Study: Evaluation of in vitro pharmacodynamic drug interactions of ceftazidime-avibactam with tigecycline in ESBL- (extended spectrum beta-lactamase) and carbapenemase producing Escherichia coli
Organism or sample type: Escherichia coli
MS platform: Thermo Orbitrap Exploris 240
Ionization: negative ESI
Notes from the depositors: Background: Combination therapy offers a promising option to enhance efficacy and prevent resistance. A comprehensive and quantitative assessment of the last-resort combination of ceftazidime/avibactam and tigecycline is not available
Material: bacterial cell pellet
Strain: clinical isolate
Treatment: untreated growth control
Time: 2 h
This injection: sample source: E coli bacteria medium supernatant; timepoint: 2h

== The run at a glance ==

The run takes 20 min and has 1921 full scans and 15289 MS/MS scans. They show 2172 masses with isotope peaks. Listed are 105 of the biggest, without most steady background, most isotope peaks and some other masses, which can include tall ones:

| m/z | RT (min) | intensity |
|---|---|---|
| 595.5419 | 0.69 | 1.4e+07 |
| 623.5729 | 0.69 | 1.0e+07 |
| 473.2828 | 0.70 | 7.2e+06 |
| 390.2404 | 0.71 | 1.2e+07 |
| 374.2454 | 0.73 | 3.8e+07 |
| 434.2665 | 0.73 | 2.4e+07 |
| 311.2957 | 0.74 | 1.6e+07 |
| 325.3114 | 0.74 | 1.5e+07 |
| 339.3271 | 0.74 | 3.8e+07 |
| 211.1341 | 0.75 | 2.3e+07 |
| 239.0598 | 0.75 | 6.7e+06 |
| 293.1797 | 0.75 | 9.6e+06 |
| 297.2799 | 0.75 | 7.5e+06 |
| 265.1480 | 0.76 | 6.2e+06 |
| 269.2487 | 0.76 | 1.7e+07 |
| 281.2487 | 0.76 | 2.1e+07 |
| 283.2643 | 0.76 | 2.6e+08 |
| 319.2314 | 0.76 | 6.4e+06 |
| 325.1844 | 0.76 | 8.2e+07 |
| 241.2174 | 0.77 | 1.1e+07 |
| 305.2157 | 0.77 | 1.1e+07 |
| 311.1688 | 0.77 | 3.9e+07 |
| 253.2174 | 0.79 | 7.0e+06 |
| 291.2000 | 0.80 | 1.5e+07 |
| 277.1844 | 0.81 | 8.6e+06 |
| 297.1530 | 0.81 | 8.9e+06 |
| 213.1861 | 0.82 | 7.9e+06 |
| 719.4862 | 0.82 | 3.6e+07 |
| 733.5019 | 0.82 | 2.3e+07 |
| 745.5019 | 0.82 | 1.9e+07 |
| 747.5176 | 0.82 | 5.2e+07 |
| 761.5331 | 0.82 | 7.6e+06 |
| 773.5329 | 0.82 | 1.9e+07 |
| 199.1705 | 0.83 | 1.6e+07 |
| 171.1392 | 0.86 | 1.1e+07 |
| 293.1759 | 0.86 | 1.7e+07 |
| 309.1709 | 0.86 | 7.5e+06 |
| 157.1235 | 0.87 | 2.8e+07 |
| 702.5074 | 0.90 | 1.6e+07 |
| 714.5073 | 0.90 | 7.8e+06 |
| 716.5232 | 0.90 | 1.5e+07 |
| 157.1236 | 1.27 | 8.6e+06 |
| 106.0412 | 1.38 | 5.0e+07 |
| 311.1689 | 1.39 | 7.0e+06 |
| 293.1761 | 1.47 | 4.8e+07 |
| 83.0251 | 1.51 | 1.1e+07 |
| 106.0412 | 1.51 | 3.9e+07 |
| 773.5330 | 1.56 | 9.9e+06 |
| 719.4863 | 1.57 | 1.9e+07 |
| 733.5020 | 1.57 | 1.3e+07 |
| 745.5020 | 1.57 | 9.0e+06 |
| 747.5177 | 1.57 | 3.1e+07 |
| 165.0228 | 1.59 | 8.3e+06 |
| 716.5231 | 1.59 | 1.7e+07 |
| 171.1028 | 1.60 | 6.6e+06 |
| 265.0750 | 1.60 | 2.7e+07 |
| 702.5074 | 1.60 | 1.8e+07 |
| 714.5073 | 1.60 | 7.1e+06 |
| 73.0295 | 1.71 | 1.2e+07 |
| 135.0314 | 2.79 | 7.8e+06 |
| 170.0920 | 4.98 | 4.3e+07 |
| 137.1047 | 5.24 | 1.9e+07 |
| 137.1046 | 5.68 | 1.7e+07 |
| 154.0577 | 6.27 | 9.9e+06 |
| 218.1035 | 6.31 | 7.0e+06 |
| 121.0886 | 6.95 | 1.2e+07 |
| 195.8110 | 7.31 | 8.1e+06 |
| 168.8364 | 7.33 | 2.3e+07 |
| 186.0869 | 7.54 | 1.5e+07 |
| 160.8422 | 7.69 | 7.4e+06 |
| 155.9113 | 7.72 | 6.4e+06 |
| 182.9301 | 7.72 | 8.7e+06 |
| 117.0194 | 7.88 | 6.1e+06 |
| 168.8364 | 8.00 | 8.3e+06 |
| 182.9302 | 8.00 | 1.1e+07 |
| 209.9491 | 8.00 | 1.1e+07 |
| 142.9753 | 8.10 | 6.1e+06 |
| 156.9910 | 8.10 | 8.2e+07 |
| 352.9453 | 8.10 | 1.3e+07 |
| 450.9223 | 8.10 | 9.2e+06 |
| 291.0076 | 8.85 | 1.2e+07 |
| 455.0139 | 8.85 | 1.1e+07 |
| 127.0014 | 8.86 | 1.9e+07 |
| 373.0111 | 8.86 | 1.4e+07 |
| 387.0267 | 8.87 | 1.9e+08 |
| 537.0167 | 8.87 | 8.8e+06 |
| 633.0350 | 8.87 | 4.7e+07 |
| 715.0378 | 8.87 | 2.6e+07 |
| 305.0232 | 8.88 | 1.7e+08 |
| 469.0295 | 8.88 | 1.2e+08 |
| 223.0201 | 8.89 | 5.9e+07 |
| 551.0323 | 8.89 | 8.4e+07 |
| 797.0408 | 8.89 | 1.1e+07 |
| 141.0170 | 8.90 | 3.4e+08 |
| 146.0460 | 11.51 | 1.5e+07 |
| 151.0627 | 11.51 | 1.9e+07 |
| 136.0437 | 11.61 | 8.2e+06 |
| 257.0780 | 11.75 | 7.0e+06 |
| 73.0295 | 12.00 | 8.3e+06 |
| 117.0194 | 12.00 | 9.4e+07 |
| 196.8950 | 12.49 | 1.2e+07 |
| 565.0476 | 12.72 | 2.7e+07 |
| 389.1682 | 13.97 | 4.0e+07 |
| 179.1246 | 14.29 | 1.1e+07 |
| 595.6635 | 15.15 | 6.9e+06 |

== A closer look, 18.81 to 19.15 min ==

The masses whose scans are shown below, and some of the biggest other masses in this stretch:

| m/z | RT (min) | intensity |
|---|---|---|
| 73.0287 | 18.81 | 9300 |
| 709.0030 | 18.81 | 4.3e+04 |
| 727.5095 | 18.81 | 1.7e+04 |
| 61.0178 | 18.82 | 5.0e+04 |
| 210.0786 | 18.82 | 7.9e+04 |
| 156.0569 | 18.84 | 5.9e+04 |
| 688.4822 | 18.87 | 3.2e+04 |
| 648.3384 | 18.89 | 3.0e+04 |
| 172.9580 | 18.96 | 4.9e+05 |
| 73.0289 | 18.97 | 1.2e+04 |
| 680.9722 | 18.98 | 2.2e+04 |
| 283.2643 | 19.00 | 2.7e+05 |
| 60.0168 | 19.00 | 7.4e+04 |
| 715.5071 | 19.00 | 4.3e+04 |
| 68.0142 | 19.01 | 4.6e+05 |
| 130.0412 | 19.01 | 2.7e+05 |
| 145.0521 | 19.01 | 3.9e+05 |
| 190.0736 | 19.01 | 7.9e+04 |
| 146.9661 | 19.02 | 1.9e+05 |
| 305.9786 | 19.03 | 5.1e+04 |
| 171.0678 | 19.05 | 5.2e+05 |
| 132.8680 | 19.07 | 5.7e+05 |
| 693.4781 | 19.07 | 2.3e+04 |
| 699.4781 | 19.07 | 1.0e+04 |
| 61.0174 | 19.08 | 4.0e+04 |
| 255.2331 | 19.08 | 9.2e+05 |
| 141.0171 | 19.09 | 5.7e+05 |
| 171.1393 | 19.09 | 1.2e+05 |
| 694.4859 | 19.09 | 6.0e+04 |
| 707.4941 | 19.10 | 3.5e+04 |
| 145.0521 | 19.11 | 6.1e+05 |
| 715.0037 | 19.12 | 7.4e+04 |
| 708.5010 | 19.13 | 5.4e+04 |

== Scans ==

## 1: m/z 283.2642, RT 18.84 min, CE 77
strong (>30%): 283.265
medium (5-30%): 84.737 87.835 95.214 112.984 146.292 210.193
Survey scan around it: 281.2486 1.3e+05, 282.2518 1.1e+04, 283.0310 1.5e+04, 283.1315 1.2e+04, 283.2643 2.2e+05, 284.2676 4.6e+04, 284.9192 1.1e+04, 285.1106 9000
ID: Ion formula probably C18H35O2-. This scan alone may not settle the call.

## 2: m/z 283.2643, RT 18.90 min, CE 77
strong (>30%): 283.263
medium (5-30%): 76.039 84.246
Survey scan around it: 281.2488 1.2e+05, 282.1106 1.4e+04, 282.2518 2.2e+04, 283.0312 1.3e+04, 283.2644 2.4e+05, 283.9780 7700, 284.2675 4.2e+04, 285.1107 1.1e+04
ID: Ion formula C18H35O2-; adduct and structure open. This scan alone may not settle the call.

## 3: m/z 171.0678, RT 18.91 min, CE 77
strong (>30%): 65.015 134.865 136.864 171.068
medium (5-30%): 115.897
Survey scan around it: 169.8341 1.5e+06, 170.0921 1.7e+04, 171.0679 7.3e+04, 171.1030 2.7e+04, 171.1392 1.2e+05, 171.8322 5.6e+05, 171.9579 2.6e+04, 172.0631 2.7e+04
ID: Likely formula C9H8N4 ([M-H]-, ion C9H7N4-). The spectrum may be mixed.

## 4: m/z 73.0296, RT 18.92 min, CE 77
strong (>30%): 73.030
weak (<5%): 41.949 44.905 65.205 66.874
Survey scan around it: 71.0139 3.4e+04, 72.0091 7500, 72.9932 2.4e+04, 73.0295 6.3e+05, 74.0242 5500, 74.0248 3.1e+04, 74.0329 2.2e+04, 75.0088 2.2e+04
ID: Ion formula C3H5O2-; adduct and structure open. This scan alone may not settle the call.

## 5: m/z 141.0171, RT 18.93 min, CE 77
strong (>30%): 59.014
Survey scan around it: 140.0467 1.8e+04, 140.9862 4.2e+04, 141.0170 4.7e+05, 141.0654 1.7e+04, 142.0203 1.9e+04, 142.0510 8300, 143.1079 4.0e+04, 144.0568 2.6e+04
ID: Ion formula probably C4H6NaO4-. Another ion of the same compound would help confirm this.
Peak formulas, by exact mass: 59.014 C2H3O2- (loss of C2H3NaO2)

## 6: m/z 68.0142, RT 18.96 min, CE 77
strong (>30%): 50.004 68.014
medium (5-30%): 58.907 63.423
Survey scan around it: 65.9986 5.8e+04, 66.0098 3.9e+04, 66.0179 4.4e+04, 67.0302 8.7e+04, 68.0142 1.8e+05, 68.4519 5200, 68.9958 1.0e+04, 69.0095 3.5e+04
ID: Likely formula C3H3NO ([M-H]-, ion C3H2NO-). This scan alone may not settle the call.
Peak formulas, by exact mass: 50.004 C3N- (loss of H2O); 68.014 precursor

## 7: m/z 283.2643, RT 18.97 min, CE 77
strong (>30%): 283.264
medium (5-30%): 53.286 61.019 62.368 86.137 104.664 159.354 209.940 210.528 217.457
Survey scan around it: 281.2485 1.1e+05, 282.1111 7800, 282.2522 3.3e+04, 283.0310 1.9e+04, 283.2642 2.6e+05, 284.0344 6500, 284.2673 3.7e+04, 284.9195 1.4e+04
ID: Ion formula C18H35O2-; adduct and structure open. This scan alone may not settle the call.

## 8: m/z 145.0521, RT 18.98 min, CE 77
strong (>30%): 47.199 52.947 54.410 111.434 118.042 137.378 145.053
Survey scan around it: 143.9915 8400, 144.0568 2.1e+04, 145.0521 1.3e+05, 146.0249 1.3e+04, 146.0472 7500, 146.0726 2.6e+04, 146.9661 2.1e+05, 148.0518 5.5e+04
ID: Likely formula C7H6N4 ([M-H]-, ion C7H5N4-).

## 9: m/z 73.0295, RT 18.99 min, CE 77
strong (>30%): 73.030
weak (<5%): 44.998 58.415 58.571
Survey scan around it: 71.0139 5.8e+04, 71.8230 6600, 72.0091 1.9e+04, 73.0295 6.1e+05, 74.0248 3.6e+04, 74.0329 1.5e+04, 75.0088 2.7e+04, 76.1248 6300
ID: Ion formula probably C3H5O2-. This scan alone may not settle the call.

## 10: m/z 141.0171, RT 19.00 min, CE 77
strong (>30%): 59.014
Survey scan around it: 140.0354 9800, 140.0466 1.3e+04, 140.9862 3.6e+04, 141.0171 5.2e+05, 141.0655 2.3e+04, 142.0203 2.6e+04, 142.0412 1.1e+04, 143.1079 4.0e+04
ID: Ion formula C4H6NaO4-; adduct and structure open. Another ion of the same compound would help confirm this.
Peak formulas, by exact mass: 59.014 C2H3O2- (loss of C2H3NaO2)

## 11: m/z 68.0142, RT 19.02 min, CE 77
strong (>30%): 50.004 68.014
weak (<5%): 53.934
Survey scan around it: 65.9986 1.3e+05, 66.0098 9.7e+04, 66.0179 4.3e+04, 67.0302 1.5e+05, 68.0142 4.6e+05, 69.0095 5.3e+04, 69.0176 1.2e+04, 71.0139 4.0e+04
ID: Likely formula C3H3NO ([M-H]-, ion C3H2NO-).
Peak formulas, by exact mass: 50.004 C3N- (loss of H2O); 68.014 precursor

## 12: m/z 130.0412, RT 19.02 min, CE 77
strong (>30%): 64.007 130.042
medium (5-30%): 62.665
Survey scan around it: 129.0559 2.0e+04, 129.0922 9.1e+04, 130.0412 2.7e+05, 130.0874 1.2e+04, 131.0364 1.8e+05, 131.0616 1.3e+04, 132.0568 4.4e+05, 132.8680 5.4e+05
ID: Likely formula C7H5N3 ([M-H]-, ion C7H4N3-). This scan alone may not settle the call.
Peak formulas, by exact mass: 64.007 C3N2-•; 130.042 precursor
Possible structures for C7H5N3 [M-H]- (probability): 3-(2-methylpyrazol-3-yl)prop-2-ynenitrile, Cn1nccc1C#CC#N, p=0.12; 2-(1,3-dihydropyrrol-2-ylidene)propanedinitrile, N#CC(C#N)=C1CC=CN1, p=0.04; 2,5,10-triazabicyclo[5.3.0]deca-1(7),2,3,5,8-pentaene, C1=CN=Cc2cc[nH]c2N=1, p=0.03; something else, p=0.81

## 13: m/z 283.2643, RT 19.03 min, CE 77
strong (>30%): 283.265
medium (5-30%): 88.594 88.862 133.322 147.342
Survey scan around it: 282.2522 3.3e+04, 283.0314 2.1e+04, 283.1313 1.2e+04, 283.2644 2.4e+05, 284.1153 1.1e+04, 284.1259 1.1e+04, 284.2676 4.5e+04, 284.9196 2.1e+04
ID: Ion formula C18H35O2-; adduct and structure open. This scan alone may not settle the call.

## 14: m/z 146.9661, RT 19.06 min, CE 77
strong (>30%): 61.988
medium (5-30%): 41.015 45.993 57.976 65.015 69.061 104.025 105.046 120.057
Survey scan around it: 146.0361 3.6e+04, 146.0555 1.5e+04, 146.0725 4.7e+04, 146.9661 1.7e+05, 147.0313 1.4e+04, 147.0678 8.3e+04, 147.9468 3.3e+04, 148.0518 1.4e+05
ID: No confident match or formula.

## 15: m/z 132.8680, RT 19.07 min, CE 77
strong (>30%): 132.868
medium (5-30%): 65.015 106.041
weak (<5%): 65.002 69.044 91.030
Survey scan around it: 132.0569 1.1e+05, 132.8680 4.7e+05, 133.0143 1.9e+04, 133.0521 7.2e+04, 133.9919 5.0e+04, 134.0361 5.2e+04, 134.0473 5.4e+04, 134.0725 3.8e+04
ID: Unassigned.

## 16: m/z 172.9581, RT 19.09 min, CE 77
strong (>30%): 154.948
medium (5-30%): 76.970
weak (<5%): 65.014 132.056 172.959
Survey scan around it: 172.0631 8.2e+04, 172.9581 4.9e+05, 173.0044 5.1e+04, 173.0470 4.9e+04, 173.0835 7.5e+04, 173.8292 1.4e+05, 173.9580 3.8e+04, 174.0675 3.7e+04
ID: Ion formula probably C2H5O5S2-. This scan alone may not settle the call.
Peak formulas, by exact mass: 76.970 CHO2S- (loss of CH4O3S); 154.948 C2H3O4S2- (loss of H2O); 172.959 precursor

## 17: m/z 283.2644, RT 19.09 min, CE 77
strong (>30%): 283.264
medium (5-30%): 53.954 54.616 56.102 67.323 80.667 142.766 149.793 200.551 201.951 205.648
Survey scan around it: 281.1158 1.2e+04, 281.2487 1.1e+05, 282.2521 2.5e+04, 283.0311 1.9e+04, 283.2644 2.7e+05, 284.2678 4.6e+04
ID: Ion formula C18H35O2-; adduct and structure open. This scan alone may not settle the call.

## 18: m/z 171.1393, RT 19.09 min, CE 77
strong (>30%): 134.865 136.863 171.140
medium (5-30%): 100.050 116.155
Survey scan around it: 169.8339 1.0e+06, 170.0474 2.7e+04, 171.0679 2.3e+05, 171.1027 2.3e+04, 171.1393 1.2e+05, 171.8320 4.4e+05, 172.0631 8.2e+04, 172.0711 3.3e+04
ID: Ion formula C10H19O2-; adduct and structure open. Much of the strong signal is not assigned to this ion. The spectrum may be mixed.

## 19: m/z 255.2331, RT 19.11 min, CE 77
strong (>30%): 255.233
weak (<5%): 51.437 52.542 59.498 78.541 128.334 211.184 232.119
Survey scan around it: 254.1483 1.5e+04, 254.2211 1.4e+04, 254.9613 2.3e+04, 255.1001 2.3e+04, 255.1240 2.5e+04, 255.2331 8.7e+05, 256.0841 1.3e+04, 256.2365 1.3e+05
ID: Ion formula C16H31O2-; adduct and structure open. This scan alone may not settle the call.

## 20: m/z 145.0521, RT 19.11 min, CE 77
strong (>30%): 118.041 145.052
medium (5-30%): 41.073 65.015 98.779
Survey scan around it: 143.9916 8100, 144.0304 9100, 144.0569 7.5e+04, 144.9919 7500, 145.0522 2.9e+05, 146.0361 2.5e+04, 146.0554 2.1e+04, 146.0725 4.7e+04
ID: Likely formula C7H6N4 ([M-H]-, ion C7H5N4-).
Peak formulas, by exact mass: 65.015 C3HN2- (loss of C4H4N2); 118.041 C6H4N3- (loss of HCN); 145.052 precursor

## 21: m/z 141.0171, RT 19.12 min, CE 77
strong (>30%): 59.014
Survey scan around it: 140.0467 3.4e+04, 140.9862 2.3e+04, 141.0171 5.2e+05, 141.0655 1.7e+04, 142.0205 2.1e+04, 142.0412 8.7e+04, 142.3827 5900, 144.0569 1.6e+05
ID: Ion formula probably C4H6NaO4-. Another ion of the same compound would help confirm this.
Peak formulas, by exact mass: 59.014 C2H3O2- (loss of C2H3NaO2)

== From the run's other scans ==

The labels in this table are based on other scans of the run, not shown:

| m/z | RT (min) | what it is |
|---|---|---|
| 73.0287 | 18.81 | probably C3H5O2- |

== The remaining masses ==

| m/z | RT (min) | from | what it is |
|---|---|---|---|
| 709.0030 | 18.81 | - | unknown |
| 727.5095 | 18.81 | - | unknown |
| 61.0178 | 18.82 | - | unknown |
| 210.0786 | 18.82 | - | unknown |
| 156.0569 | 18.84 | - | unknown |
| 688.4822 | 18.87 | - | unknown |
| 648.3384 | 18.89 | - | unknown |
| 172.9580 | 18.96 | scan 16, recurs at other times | tentatively C2H5O5S2- (perhaps background, or a peak's tail) |
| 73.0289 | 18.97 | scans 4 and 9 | probably C3H5O2- |
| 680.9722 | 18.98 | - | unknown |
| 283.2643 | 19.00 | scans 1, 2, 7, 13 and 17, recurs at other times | tentatively C18H35O2- (perhaps background, or a peak's tail) |
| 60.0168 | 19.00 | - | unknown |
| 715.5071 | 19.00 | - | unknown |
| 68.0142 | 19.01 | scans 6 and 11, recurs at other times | probably C3H3NO [M-H]- (perhaps background, or a peak's tail) |
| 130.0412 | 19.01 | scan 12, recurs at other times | probably C7H5N3 [M-H]- (perhaps background, or a peak's tail) |
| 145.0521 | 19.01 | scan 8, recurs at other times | probably C7H6N4 [M-H]- (perhaps background, or a peak's tail) |
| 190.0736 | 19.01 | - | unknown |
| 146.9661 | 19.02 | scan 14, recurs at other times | unknown (perhaps background, or a peak's tail) |
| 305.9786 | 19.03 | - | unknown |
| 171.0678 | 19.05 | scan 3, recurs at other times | probably C9H8N4 [M-H]- (the spectrum may be mixed) (perhaps background, or a peak's tail) |
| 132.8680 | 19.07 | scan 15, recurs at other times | unknown (perhaps background, or a peak's tail) |
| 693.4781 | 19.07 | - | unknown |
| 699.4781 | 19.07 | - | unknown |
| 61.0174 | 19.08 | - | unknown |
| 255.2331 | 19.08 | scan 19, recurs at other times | probably C16H31O2- (perhaps background, or a peak's tail) |
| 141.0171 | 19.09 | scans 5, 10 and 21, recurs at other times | tentatively C4H6NaO4- (perhaps background, or a peak's tail) |
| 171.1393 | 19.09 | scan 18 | probably C10H19O2- (the spectrum may be mixed) |
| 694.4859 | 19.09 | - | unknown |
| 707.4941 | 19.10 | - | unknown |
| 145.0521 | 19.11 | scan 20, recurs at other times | probably C7H6N4 [M-H]- (perhaps background, or a peak's tail) |
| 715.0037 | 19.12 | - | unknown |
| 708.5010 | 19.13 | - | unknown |